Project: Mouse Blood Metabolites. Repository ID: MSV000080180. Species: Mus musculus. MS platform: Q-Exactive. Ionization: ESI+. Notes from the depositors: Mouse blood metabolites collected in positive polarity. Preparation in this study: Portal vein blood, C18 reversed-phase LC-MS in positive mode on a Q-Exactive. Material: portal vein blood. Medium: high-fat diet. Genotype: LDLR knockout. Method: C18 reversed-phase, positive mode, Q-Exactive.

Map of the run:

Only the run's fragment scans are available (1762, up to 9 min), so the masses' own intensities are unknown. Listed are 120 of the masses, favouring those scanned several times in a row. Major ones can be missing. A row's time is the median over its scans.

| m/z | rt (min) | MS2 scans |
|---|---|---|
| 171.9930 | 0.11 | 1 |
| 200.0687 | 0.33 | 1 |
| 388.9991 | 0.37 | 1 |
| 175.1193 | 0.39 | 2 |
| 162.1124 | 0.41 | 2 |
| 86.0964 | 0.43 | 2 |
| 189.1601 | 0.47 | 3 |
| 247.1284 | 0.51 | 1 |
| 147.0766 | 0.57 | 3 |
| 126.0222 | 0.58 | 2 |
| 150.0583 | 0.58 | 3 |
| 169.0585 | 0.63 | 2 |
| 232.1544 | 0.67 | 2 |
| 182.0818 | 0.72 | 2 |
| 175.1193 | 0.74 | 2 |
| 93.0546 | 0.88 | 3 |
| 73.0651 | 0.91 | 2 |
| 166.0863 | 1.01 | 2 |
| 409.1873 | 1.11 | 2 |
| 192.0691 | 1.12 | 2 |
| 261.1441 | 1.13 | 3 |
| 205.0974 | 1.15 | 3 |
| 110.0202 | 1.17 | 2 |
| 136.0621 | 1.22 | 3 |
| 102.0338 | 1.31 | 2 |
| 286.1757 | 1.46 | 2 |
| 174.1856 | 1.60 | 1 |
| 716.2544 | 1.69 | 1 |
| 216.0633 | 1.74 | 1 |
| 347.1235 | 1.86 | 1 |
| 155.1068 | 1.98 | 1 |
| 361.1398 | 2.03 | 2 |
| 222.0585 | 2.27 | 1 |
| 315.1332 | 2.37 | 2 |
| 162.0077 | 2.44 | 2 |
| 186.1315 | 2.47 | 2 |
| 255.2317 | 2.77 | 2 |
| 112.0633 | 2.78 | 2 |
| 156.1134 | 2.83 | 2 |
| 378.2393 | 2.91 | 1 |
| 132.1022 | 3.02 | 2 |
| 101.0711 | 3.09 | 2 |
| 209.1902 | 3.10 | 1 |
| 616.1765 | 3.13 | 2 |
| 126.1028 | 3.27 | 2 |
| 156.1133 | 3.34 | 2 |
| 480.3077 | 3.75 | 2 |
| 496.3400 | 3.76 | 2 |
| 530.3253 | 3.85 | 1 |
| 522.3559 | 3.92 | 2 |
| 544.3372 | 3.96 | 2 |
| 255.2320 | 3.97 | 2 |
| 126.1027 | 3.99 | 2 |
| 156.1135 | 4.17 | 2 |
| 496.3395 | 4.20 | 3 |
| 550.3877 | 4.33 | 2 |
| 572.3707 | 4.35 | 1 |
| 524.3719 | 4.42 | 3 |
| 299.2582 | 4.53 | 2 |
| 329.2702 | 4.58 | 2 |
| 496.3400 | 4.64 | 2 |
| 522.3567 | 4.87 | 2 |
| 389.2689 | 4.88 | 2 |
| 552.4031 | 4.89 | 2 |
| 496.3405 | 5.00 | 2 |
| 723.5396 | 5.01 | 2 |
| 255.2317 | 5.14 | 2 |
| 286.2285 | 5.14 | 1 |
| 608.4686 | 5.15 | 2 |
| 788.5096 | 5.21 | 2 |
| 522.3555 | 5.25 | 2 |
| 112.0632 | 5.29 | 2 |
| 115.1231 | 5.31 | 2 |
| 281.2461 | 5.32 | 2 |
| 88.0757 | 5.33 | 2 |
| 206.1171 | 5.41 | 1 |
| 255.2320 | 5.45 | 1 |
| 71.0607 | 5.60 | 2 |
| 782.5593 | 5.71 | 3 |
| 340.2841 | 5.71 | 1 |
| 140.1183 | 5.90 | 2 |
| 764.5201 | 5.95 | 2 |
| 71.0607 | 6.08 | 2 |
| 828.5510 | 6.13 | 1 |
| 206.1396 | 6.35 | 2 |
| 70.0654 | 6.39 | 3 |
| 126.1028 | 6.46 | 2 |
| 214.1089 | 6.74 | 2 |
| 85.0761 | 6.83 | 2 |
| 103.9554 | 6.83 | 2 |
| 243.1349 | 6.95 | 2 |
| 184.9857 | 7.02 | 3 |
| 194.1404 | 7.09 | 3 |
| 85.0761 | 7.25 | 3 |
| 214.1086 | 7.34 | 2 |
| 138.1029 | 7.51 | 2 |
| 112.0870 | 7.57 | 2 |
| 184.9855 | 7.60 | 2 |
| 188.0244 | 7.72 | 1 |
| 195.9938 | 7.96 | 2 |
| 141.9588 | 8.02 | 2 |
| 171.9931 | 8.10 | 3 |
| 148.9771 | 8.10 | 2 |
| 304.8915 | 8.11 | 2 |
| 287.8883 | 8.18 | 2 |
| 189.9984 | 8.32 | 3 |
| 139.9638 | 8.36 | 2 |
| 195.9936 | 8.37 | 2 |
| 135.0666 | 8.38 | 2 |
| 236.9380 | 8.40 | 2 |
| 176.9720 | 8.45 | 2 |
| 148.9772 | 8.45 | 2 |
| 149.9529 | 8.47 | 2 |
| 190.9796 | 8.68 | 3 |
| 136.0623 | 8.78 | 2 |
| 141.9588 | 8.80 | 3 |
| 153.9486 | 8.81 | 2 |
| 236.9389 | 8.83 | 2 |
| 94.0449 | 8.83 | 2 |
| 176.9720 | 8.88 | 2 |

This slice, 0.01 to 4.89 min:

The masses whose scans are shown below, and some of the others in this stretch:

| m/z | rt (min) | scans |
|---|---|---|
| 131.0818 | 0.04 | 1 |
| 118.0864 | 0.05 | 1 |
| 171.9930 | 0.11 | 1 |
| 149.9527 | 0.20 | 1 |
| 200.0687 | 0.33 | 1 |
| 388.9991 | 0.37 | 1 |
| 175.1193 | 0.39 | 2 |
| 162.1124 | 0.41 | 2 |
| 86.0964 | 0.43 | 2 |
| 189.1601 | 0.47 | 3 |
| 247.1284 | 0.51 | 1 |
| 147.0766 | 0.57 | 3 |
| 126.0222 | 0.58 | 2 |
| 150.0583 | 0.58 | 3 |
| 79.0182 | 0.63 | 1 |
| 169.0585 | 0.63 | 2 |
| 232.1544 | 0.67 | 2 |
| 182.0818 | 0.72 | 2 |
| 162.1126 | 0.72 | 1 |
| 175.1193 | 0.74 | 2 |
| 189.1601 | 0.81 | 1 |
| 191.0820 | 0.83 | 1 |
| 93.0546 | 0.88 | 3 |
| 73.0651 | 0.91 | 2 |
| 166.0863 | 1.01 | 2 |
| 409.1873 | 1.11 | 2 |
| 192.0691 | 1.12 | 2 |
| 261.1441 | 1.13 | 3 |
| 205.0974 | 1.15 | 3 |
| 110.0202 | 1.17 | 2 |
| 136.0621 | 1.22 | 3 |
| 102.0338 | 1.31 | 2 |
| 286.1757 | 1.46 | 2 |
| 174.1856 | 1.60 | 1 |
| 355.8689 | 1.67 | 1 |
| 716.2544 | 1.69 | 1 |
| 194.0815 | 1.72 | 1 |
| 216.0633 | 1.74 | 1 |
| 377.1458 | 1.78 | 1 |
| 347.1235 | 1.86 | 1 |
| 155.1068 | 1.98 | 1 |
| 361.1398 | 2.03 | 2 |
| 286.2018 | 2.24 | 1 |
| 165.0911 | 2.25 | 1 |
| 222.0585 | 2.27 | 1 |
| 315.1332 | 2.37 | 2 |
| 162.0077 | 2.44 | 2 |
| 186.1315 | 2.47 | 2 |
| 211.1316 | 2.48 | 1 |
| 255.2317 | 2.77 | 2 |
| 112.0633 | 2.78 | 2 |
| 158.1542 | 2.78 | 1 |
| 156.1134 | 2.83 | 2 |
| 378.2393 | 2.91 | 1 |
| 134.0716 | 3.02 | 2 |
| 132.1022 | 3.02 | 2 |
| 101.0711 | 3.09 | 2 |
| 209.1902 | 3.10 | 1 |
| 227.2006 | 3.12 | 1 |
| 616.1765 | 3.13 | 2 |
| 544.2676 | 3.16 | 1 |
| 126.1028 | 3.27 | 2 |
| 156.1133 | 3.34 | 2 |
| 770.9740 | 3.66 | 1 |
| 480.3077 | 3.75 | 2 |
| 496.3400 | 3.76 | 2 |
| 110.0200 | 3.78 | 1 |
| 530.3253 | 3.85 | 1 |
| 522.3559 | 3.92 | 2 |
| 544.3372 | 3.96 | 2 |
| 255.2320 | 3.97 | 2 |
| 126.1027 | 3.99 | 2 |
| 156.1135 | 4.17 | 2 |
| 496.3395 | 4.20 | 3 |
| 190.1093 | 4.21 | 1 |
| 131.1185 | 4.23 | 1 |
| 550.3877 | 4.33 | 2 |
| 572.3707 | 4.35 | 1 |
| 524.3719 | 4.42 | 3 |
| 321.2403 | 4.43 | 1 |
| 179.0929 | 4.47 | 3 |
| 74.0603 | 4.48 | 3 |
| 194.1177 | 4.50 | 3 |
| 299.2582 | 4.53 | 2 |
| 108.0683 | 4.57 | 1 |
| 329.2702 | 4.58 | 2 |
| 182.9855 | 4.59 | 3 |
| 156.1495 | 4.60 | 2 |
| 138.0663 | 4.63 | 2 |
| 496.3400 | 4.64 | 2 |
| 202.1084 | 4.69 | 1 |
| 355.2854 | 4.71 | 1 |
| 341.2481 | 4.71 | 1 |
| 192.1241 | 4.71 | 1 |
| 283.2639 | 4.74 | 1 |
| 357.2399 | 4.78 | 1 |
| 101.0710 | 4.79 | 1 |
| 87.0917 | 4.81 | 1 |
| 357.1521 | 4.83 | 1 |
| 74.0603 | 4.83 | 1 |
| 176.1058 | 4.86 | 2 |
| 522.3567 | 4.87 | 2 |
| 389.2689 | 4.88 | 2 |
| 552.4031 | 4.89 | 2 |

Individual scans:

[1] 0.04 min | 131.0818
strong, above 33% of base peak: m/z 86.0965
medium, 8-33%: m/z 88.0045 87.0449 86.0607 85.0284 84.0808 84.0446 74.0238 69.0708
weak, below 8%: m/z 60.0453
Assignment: C5H11N2O2+; most likely C5H10N2O2 as [M+H]+. No structure assigned. Much of the strong signal is not assigned to this ion.

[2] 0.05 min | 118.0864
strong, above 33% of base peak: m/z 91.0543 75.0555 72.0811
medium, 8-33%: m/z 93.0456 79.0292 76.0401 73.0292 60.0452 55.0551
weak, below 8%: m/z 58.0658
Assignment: Ion formula C5H12NO2+; adduct and structure open. Much of the strong signal is not assigned to this ion.

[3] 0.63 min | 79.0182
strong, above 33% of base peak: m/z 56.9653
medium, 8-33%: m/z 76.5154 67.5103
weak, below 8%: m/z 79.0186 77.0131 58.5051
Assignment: Best ion formula, uncertain: C5H3O+. May be an in-source fragment. Much of the strong signal is not assigned to this ion.

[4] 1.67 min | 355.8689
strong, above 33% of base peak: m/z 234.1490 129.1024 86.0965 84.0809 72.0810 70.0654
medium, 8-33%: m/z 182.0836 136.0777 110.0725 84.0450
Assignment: Fragments with one fitting formula: 86.0965 C5H12N+, 84.0809 C5H10N+, 84.0450 C4H6NO+, 72.0810 C4H10N+, 70.0654 C4H8N+. Commonly read as 86.0965 (leucine or isoleucine immonium), 84.0809 (lysine or pipecolate immonium), 84.0450 (glutamate or glutamine fragment), though other structures fit.

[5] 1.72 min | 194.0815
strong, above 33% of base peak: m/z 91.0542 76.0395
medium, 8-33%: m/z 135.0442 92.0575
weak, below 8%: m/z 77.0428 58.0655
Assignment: Putatively Phenylacetylglycine (C10H11NO3, [M+H]+): O=C(O)CN=C(O)Cc1ccccc1. Class: Carboxylic acids and derivatives.
Peak formulas, by exact mass:
  91.0542 = C7H7+ benzyl/tropylium
  76.0395 = C2H6NO2+

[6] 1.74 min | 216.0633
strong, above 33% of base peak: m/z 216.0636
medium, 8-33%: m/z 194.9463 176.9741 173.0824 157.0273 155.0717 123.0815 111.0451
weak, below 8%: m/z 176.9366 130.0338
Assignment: Comes out with scan 5, and the two masses fit one molecule, C10H11NO3, as [M+H]+ there and [M+Na]+ here. So this ion is probably C10H11NNaO3+.

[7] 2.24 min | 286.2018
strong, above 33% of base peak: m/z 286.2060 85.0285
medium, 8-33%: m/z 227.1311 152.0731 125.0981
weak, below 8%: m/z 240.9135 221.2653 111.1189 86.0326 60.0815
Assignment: Best ion formula, uncertain: C15H28NO4+. This spectrum alone may not be enough to confirm it.
Peak formulas, by exact mass:
  85.0285 = C4H5O2+
  60.0815 = C3H10N+

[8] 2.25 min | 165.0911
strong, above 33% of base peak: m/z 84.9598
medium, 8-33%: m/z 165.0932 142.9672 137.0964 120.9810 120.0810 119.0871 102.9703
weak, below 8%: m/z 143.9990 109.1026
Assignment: Fragments with one fitting formula: 120.0810 C8H10N+. Commonly read as 120.0810 (phenylalanine immonium), though other structures fit.

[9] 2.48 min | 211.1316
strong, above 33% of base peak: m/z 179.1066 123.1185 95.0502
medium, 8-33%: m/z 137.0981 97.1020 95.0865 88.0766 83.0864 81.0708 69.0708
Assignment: Ion formula C12H19O3+; adduct and structure open.
Peak formulas, by exact mass:
  179.1066 = C11H15O2+ (loss of CH4O)
  97.1020 = C7H13+
  95.0865 = C7H11+
  95.0502 = C6H7O+
  83.0864 = C6H11+
  81.0708 = C6H9+
  69.0708 = C5H9+

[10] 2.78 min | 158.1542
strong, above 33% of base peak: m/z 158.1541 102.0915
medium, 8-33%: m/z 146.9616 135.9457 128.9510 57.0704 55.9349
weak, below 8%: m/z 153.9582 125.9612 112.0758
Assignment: C9H20NO+; most likely C9H19NO as [M+H]+. No structure assigned.

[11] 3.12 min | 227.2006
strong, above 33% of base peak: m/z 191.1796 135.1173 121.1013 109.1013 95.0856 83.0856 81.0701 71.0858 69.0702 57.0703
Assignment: Ion formula C14H27O2+; adduct and structure open.
Peak formulas, by exact mass:
  191.1796 = C14H23+ (loss of 2 H2O)
  121.1013 = C9H13+
  109.1013 = C8H13+
  95.0856 = C7H11+
  83.0856 = C6H11+
  81.0701 = C6H9+
  71.0858 = C5H11+
  69.0702 = C5H9+
  57.0703 = C4H9+

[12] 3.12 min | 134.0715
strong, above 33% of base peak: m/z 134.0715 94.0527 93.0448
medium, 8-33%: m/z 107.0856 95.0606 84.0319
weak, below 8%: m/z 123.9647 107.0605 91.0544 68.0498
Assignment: Ion formula C7H8N3+; adduct and structure open.
Peak formulas, by exact mass:
  134.0715 = C7H8N3+ (precursor)
  107.0605 = C6H7N2+ (loss of HCN)
  95.0606 = C5H7N2+ (loss of C2HN)
  94.0527 = C5H6N2+•
  93.0448 = C5H5N2+ (loss of C2H3N)
  68.0498 = C4H6N+ (loss of C3H2N2)

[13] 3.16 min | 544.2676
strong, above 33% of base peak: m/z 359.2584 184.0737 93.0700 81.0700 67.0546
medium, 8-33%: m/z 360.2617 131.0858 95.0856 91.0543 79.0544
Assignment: Lipid LPS 20:5 (C26H42NO9P, [M+H]+); chains and positions are not fixed.
Peak formulas, by exact mass:
  359.2584 = C23H35O3+
  184.0737 = C5H15NO4P+
  131.0858 = C10H11+
  95.0856 = C7H11+
  93.0700 = C7H9+
  91.0543 = C7H7+
  81.0700 = C6H9+
  79.0544 = C6H7+
  67.0546 = C5H7+

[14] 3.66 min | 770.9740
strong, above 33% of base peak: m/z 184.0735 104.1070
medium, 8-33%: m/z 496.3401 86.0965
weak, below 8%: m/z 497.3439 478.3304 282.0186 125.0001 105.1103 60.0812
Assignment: Fragments with one fitting formula: 104.1070 C5H14NO+, 86.0965 C5H12N+. Commonly read as 104.1070 (choline), though other structures fit.

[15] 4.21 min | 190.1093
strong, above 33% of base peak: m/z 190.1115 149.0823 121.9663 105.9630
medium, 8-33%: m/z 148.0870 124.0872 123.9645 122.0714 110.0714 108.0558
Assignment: Best ion formula, uncertain: C9H12N5+.
Peak formulas, by exact mass:
  149.0823 = C7H9N4+ (loss of C2H3N)
  148.0870 = C8H10N3+ (loss of CH2N2)
  124.0872 = C6H10N3+ (loss of C3H2N2)
  122.0714 = C6H8N3+ (loss of C3H4N2)
  110.0714 = C5H8N3+ (loss of C4H4N2)
  108.0558 = C5H6N3+ (loss of C4H6N2)

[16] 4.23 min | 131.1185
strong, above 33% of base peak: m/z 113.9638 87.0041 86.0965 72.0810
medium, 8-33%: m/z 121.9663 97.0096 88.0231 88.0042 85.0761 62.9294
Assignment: Ion formula C6H15N2O+; adduct and structure open. Much of the strong signal is not assigned to this ion.

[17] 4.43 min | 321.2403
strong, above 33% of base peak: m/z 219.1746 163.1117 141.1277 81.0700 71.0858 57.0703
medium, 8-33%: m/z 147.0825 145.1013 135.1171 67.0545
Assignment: C18H34NaO3+; most likely C18H34O3 as [M+Na]+. No structure assigned. Likely class: Fatty Acyls. This ion alone may not settle the call.
Peak formulas, by exact mass:
  219.1746 = C15H23O+
  163.1117 = C11H15O+
  145.1013 = C11H13+
  141.1277 = C9H17O+
  135.1171 = C10H15+
  81.0700 = C6H9+
  71.0858 = C5H11+
  67.0545 = C5H7+
  57.0703 = C4H9+

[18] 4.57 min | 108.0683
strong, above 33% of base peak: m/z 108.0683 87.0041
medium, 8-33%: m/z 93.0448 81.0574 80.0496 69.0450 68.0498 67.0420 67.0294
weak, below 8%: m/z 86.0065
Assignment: Losses from the precursor: HCN to 81.0574. Fragments with one fitting formula: 93.0448 C5H5N2+, 80.0496 C5H6N+, 69.0450 C3H5N2+, 68.0498 C4H6N+, 67.0294 C3H3N2+.

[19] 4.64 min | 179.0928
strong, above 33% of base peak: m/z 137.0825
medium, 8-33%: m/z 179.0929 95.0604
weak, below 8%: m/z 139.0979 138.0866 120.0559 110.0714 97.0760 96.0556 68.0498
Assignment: C8H11N4O+; most likely C8H10N4O as [M+H]+. No structure assigned.
Peak formulas, by exact mass:
  179.0929 = C8H11N4O+ (precursor)
  137.0825 = C6H9N4+ (loss of C2H2O)
  120.0559 = C6H6N3+ (loss of C2H5NO)
  110.0714 = C5H8N3+ (loss of C3H3NO)
  95.0604 = C5H7N2+ (loss of C3H4N2O)
  68.0498 = C4H6N+

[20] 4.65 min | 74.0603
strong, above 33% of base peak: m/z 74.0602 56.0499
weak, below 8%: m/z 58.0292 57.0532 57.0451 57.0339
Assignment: C3H8NO+; most likely C3H7NO as [M+H]+. No structure assigned.
Peak formulas, by exact mass:
  74.0602 = C3H8NO+ (precursor)
  58.0292 = C2H4NO+ (loss of CH4)
  57.0339 = C3H5O+ (loss of NH3)
  56.0499 = C3H6N+ (loss of H2O)
Possible structures for C3H7NO [M+H]+ (probability):
  Aminoacetone, CC(=O)CN: 0.42
  Acetone oxime, CC(C)=NO: 0.06
  N-Methylacetamide, CNC(C)=O: 0.03
  3-Aminopropanal, NCCC=O: 0.03
  something else: 0.46

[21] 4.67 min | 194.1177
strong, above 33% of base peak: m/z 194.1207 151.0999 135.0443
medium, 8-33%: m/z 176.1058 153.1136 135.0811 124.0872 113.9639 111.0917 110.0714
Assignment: Losses from the precursor: C3H9N to 135.0443. Fragments with one fitting formula: 135.0811 C9H11O+.

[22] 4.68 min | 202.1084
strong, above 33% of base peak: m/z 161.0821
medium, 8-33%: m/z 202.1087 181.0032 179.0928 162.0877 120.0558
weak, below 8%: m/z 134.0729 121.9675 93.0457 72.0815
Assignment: Best ion formula, uncertain: C10H12N5+. This scan alone may not settle the call.
Peak formulas, by exact mass:
  202.1087 = C10H12N5+ (precursor)
  161.0821 = C8H9N4+ (loss of C2H3N)
  120.0558 = C6H6N3+ (loss of C4H6N2)
  93.0457 = C5H5N2+

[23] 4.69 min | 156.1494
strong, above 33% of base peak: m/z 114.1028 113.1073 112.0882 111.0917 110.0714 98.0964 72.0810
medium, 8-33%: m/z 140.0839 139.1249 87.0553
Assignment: Best ion formula, uncertain: C8H18N3+.
Peak formulas, by exact mass:
  114.1028 = C5H12N3+ (loss of C3H6)
  113.1073 = C6H13N2+ (loss of C2H5N)
  111.0917 = C6H11N2+ (loss of C2H7N)
  98.0964 = C6H12N+ (loss of C2H6N2)
  72.0810 = C4H10N+ (loss of C4H8N2)

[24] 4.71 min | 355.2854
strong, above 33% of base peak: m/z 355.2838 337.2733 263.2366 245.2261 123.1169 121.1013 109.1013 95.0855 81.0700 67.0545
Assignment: C21H39O4+; most likely C21H38O4 as [M+H]+. No structure assigned.
Peak formulas, by exact mass:
  355.2838 = C21H39O4+ (precursor)
  337.2733 = C21H37O3+ (loss of H2O)
  263.2366 = C18H31O+ (loss of C3H8O3)
  245.2261 = C18H29+
  123.1169 = C9H15+
  121.1013 = C9H13+
  109.1013 = C8H13+
  95.0855 = C7H11+
  81.0700 = C6H9+
  67.0545 = C5H7+

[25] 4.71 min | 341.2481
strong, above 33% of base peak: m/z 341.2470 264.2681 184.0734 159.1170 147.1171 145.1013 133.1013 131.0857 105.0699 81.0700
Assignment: Fragments with one fitting formula: 159.1170 C12H15+, 147.1171 C11H15+, 145.1013 C11H13+, 133.1013 C10H13+, 131.0857 C10H11+, 105.0699 C8H9+, 81.0700 C6H9+.

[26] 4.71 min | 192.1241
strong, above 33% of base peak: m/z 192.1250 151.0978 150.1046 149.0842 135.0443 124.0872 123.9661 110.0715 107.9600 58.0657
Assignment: Best ion formula, uncertain: C9H14N5+. This scan alone may not settle the call.

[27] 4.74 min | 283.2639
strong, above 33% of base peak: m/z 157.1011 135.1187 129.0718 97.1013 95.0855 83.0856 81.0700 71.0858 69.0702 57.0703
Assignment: Likely the lipid FA 18:1 (C18H34O2, [M+H]+).
Peak formulas, by exact mass:
  97.1013 = C7H13+
  95.0855 = C7H11+
  83.0856 = C6H11+
  81.0700 = C6H9+
  71.0858 = C5H11+
  69.0702 = C5H9+
  57.0703 = C4H9+

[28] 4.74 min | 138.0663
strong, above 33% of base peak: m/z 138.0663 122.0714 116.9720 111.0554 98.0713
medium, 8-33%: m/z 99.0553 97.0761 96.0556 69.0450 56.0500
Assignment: Best ion formula, uncertain: C6H8N3O+.
Peak formulas, by exact mass:
  138.0663 = C6H8N3O+ (precursor)
  111.0554 = C5H7N2O+ (loss of HCN)
  99.0553 = C4H7N2O+ (loss of C2HN)
  96.0556 = C4H6N3+ (loss of C2H2O)
  69.0450 = C3H5N2+ (loss of C3H3NO)
  56.0500 = C3H6N+ (loss of C3H2N2O)

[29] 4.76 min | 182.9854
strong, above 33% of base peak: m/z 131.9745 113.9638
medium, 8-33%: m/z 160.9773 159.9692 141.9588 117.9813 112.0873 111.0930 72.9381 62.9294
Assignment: Reads as inorganic or metal-containing ion.

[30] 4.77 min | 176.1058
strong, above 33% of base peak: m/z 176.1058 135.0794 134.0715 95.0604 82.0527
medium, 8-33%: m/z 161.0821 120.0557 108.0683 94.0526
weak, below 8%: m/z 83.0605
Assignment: Best ion formula, uncertain: C11H14NO+. This spectrum alone may not be enough to confirm it.

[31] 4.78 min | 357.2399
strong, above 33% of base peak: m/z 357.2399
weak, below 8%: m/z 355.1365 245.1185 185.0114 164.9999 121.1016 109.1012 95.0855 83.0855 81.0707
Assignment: Best ion formula, uncertain: C21H34NaO3+.
Peak formulas, by exact mass:
  357.2399 = C21H34NaO3+ (precursor)
  121.1016 = C9H13+
  109.1012 = C8H13+
  95.0855 = C7H11+
  83.0855 = C6H11+
  81.0707 = C6H9+

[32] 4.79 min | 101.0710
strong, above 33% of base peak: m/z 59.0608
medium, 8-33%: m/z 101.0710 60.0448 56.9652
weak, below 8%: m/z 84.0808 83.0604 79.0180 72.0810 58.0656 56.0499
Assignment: C4H9N2O+; most likely C4H8N2O as [M+H]+. No structure assigned.
Peak formulas, by exact mass:
  101.0710 = C4H9N2O+ (precursor)
  83.0604 = C4H7N2+ (loss of H2O)
  60.0448 = C2H6NO+ (loss of C2H3N)
  59.0608 = C2H7N2+ (loss of C2H2O)
  58.0656 = C3H8N+ (loss of HNCO)
  56.0499 = C3H6N+ (loss of CH3NO)
Possible structures for C4H8N2O [M+H]+ (probability):
  N-(1-aminoethenyl)acetamide, C=C(N)NC(C)=O: 0.15
  N-(methyliminomethyl)acetamide, CN=CNC(C)=O: 0.07
  something else: 0.78

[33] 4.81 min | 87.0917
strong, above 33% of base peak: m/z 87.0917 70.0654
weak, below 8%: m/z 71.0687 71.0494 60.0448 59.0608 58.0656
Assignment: Tentatively Piperazine, C1CNCCN1 (C4H10N2, [M+H]+).
Peak formulas, by exact mass:
  87.0917 = C4H11N2+ (precursor)
  70.0654 = C4H8N+ (loss of NH3)
  59.0608 = C2H7N2+ (loss of C2H4)
  58.0656 = C3H8N+ (loss of CH3N)
Possible structures for C4H10N2 [M+H]+ (probability):
  Piperazine, C1CNCCN1: 0.70
  pyrrolidin-3-amine, NC1CCNC1: 0.04
  something else: 0.26

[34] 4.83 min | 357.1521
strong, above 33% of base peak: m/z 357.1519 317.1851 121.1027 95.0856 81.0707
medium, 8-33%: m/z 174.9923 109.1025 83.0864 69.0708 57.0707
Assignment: Fragments with one fitting formula: 95.0856 C7H11+, 83.0864 C6H11+, 81.0707 C6H9+, 69.0708 C5H9+, 57.0707 C4H9+.

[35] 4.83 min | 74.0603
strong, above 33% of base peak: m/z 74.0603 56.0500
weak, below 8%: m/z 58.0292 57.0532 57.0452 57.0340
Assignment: C3H8NO+; most likely C3H7NO as [M+H]+. No structure assigned.
Peak formulas, by exact mass:
  74.0603 = C3H8NO+ (precursor)
  58.0292 = C2H4NO+ (loss of CH4)
  57.0340 = C3H5O+ (loss of NH3)
  56.0500 = C3H6N+ (loss of H2O)
Possible structures for C3H7NO [M+H]+ (probability):
  Aminoacetone, CC(=O)CN: 0.42
  Acetone oxime, CC(C)=NO: 0.06
  N-Methylacetamide, CNC(C)=O: 0.03
  3-Aminopropanal, NCCC=O: 0.03
  something else: 0.46

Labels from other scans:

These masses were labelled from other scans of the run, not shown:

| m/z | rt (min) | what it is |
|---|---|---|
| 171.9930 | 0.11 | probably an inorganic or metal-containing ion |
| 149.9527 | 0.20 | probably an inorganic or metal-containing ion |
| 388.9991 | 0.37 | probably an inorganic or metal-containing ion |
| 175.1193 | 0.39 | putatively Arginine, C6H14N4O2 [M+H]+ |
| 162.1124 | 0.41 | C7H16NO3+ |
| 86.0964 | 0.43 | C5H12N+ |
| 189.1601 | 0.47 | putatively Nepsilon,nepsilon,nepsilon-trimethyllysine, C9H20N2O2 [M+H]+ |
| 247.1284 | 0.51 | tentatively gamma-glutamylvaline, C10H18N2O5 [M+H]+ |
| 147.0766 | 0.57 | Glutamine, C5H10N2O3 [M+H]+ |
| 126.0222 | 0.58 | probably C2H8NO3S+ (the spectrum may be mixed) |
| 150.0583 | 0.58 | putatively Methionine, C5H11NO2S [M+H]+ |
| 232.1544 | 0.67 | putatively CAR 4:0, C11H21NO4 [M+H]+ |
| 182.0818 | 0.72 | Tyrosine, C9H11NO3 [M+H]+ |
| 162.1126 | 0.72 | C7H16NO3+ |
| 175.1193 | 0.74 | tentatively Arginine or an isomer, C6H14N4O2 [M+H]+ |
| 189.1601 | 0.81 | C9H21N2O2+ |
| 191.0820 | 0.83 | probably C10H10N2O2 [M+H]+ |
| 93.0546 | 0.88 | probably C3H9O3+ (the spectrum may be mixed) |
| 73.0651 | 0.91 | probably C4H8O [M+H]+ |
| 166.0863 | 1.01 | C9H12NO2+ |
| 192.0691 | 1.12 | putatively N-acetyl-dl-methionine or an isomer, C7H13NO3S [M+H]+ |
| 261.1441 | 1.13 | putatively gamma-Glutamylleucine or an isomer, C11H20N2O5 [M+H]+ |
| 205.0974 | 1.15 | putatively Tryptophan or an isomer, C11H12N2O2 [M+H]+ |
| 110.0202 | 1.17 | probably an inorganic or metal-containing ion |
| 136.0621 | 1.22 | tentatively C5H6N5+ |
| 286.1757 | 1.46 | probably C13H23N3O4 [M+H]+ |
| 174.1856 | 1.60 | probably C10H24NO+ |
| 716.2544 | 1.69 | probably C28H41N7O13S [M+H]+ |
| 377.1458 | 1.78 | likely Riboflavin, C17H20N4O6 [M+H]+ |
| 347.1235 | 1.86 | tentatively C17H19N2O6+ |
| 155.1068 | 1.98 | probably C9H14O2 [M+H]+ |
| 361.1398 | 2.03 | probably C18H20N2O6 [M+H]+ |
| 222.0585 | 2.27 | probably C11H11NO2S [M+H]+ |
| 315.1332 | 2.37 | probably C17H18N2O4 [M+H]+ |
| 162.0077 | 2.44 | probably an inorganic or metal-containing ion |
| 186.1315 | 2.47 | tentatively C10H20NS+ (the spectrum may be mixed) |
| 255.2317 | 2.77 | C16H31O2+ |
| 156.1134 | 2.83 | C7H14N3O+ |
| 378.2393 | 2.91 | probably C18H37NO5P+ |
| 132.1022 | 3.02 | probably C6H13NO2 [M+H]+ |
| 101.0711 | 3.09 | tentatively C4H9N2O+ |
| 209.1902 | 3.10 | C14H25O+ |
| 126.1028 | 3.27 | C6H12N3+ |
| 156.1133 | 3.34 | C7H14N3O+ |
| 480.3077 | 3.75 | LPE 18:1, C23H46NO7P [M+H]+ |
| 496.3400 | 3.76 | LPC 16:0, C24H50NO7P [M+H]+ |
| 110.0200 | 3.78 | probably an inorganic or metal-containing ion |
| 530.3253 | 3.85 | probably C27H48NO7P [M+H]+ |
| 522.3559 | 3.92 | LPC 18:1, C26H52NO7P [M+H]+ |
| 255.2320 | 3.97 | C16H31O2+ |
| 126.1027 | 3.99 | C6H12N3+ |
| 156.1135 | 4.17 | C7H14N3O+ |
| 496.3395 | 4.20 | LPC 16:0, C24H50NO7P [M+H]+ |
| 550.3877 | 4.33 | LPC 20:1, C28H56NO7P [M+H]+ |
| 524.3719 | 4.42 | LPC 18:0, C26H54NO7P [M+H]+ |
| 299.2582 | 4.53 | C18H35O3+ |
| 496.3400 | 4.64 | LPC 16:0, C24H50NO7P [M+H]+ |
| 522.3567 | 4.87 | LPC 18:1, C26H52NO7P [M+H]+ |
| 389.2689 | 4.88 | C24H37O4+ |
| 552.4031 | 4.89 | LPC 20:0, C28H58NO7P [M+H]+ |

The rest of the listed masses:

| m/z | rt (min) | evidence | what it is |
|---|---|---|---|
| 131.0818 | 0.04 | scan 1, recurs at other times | probably C5H10N2O2 [M+H]+ (the spectrum may be mixed) (perhaps background, or a peak's tail) |
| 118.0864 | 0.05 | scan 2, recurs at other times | probably C5H12NO2+ (the spectrum may be mixed) (perhaps background, or a peak's tail) |
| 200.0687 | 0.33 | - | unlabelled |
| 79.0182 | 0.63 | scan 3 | tentatively C5H3O+ (the spectrum may be mixed) |
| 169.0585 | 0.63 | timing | probably [M+Na]+ of the molecule that gives 147.0766 (Glutamine) |
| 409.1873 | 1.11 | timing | probably [2M+H]+ of the molecule that gives 205.0974 (putatively Tryptophan or an isomer) |
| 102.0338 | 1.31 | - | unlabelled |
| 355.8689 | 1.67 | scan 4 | unlabelled |
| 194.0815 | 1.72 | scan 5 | putatively Phenylacetylglycine, C10H11NO3 [M+H]+ |
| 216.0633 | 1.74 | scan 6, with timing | probably [M+Na]+ of the molecule that gives 194.0815 (putatively Phenylacetylglycine) |
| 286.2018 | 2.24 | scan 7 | tentatively C15H28NO4+ |
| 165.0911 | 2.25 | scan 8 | unlabelled |
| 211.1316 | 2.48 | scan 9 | C12H19O3+ |
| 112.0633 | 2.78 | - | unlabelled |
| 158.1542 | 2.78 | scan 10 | probably C9H19NO [M+H]+ |
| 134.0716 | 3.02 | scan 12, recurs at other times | C7H8N3+ (perhaps background, or a peak's tail) |
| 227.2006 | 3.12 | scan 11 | C14H27O2+ |
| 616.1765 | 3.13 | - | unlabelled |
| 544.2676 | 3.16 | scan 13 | LPS 20:5, C26H42NO9P [M+H]+ |
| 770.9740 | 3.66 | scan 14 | unlabelled |
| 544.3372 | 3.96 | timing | probably [M+Na]+ of the molecule that gives 522.3559 (LPC 18:1) |
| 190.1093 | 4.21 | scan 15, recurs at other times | tentatively C9H12N5+ (perhaps background, or a peak's tail) |
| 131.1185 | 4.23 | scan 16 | probably C6H15N2O+ (the spectrum may be mixed) |
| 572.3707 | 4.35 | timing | probably [M+Na]+ of the molecule that gives 550.3877 (LPC 20:1) |
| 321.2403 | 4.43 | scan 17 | probably C18H34O3 [M+Na]+ |
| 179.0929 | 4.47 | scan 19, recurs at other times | probably C8H10N4O [M+H]+ (perhaps background, or a peak's tail) |
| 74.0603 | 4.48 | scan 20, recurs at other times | probably C3H7NO [M+H]+ (perhaps background, or a peak's tail) |
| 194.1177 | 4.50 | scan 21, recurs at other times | unlabelled (perhaps background, or a peak's tail) |
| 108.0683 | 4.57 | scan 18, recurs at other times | unlabelled (perhaps background, or a peak's tail) |
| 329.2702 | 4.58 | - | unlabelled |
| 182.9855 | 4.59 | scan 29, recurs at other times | probably an inorganic or metal-containing ion (perhaps background, or a peak's tail) |
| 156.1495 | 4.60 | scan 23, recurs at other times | tentatively C8H18N3+ (perhaps background, or a peak's tail) |
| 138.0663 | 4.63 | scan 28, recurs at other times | tentatively C6H8N3O+ (perhaps background, or a peak's tail) |
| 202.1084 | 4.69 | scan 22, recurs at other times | tentatively C10H12N5+ (perhaps background, or a peak's tail) |
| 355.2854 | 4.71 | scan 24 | probably C21H38O4 [M+H]+ |
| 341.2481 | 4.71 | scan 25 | unlabelled |
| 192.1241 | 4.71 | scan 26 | tentatively C9H14N5+ |
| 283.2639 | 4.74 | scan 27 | likely FA 18:1, C18H34O2 [M+H]+ |
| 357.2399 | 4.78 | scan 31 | tentatively C21H34NaO3+ |
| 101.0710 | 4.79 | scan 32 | probably C4H8N2O [M+H]+ |
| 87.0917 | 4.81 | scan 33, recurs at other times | tentatively Piperazine, C4H10N2 [M+H]+ (perhaps background, or a peak's tail) |
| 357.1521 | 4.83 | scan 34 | unlabelled |
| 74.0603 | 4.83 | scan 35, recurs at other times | probably C3H7NO [M+H]+ (perhaps background, or a peak's tail) |
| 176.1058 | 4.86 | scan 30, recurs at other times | tentatively C11H14NO+ (perhaps background, or a peak's tail) |

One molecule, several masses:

- At 0.57 min, 2 masses probably come from one molecule, Glutamine (C5H10N2O3): 147.0766 [M+H]+ and 169.0585 [M+Na]+.
- At 1.15 min, 2 masses probably come from one molecule, putatively Tryptophan or an isomer (C11H12N2O2): 205.0974 [M+H]+ and 409.1873 [2M+H]+.
- At 1.72 min, 2 masses probably come from one molecule, putatively Phenylacetylglycine (C10H11NO3): 194.0815 [M+H]+ and 216.0633 [M+Na]+.
- At 3.92 min, 2 masses probably come from one molecule, LPC 18:1 (C26H52NO7P): 522.3559 [M+H]+ and 544.3372 [M+Na]+.
- At 4.33 min, 2 masses probably come from one molecule, LPC 20:1 (C28H56NO7P): 550.3877 [M+H]+ and 572.3707 [M+Na]+.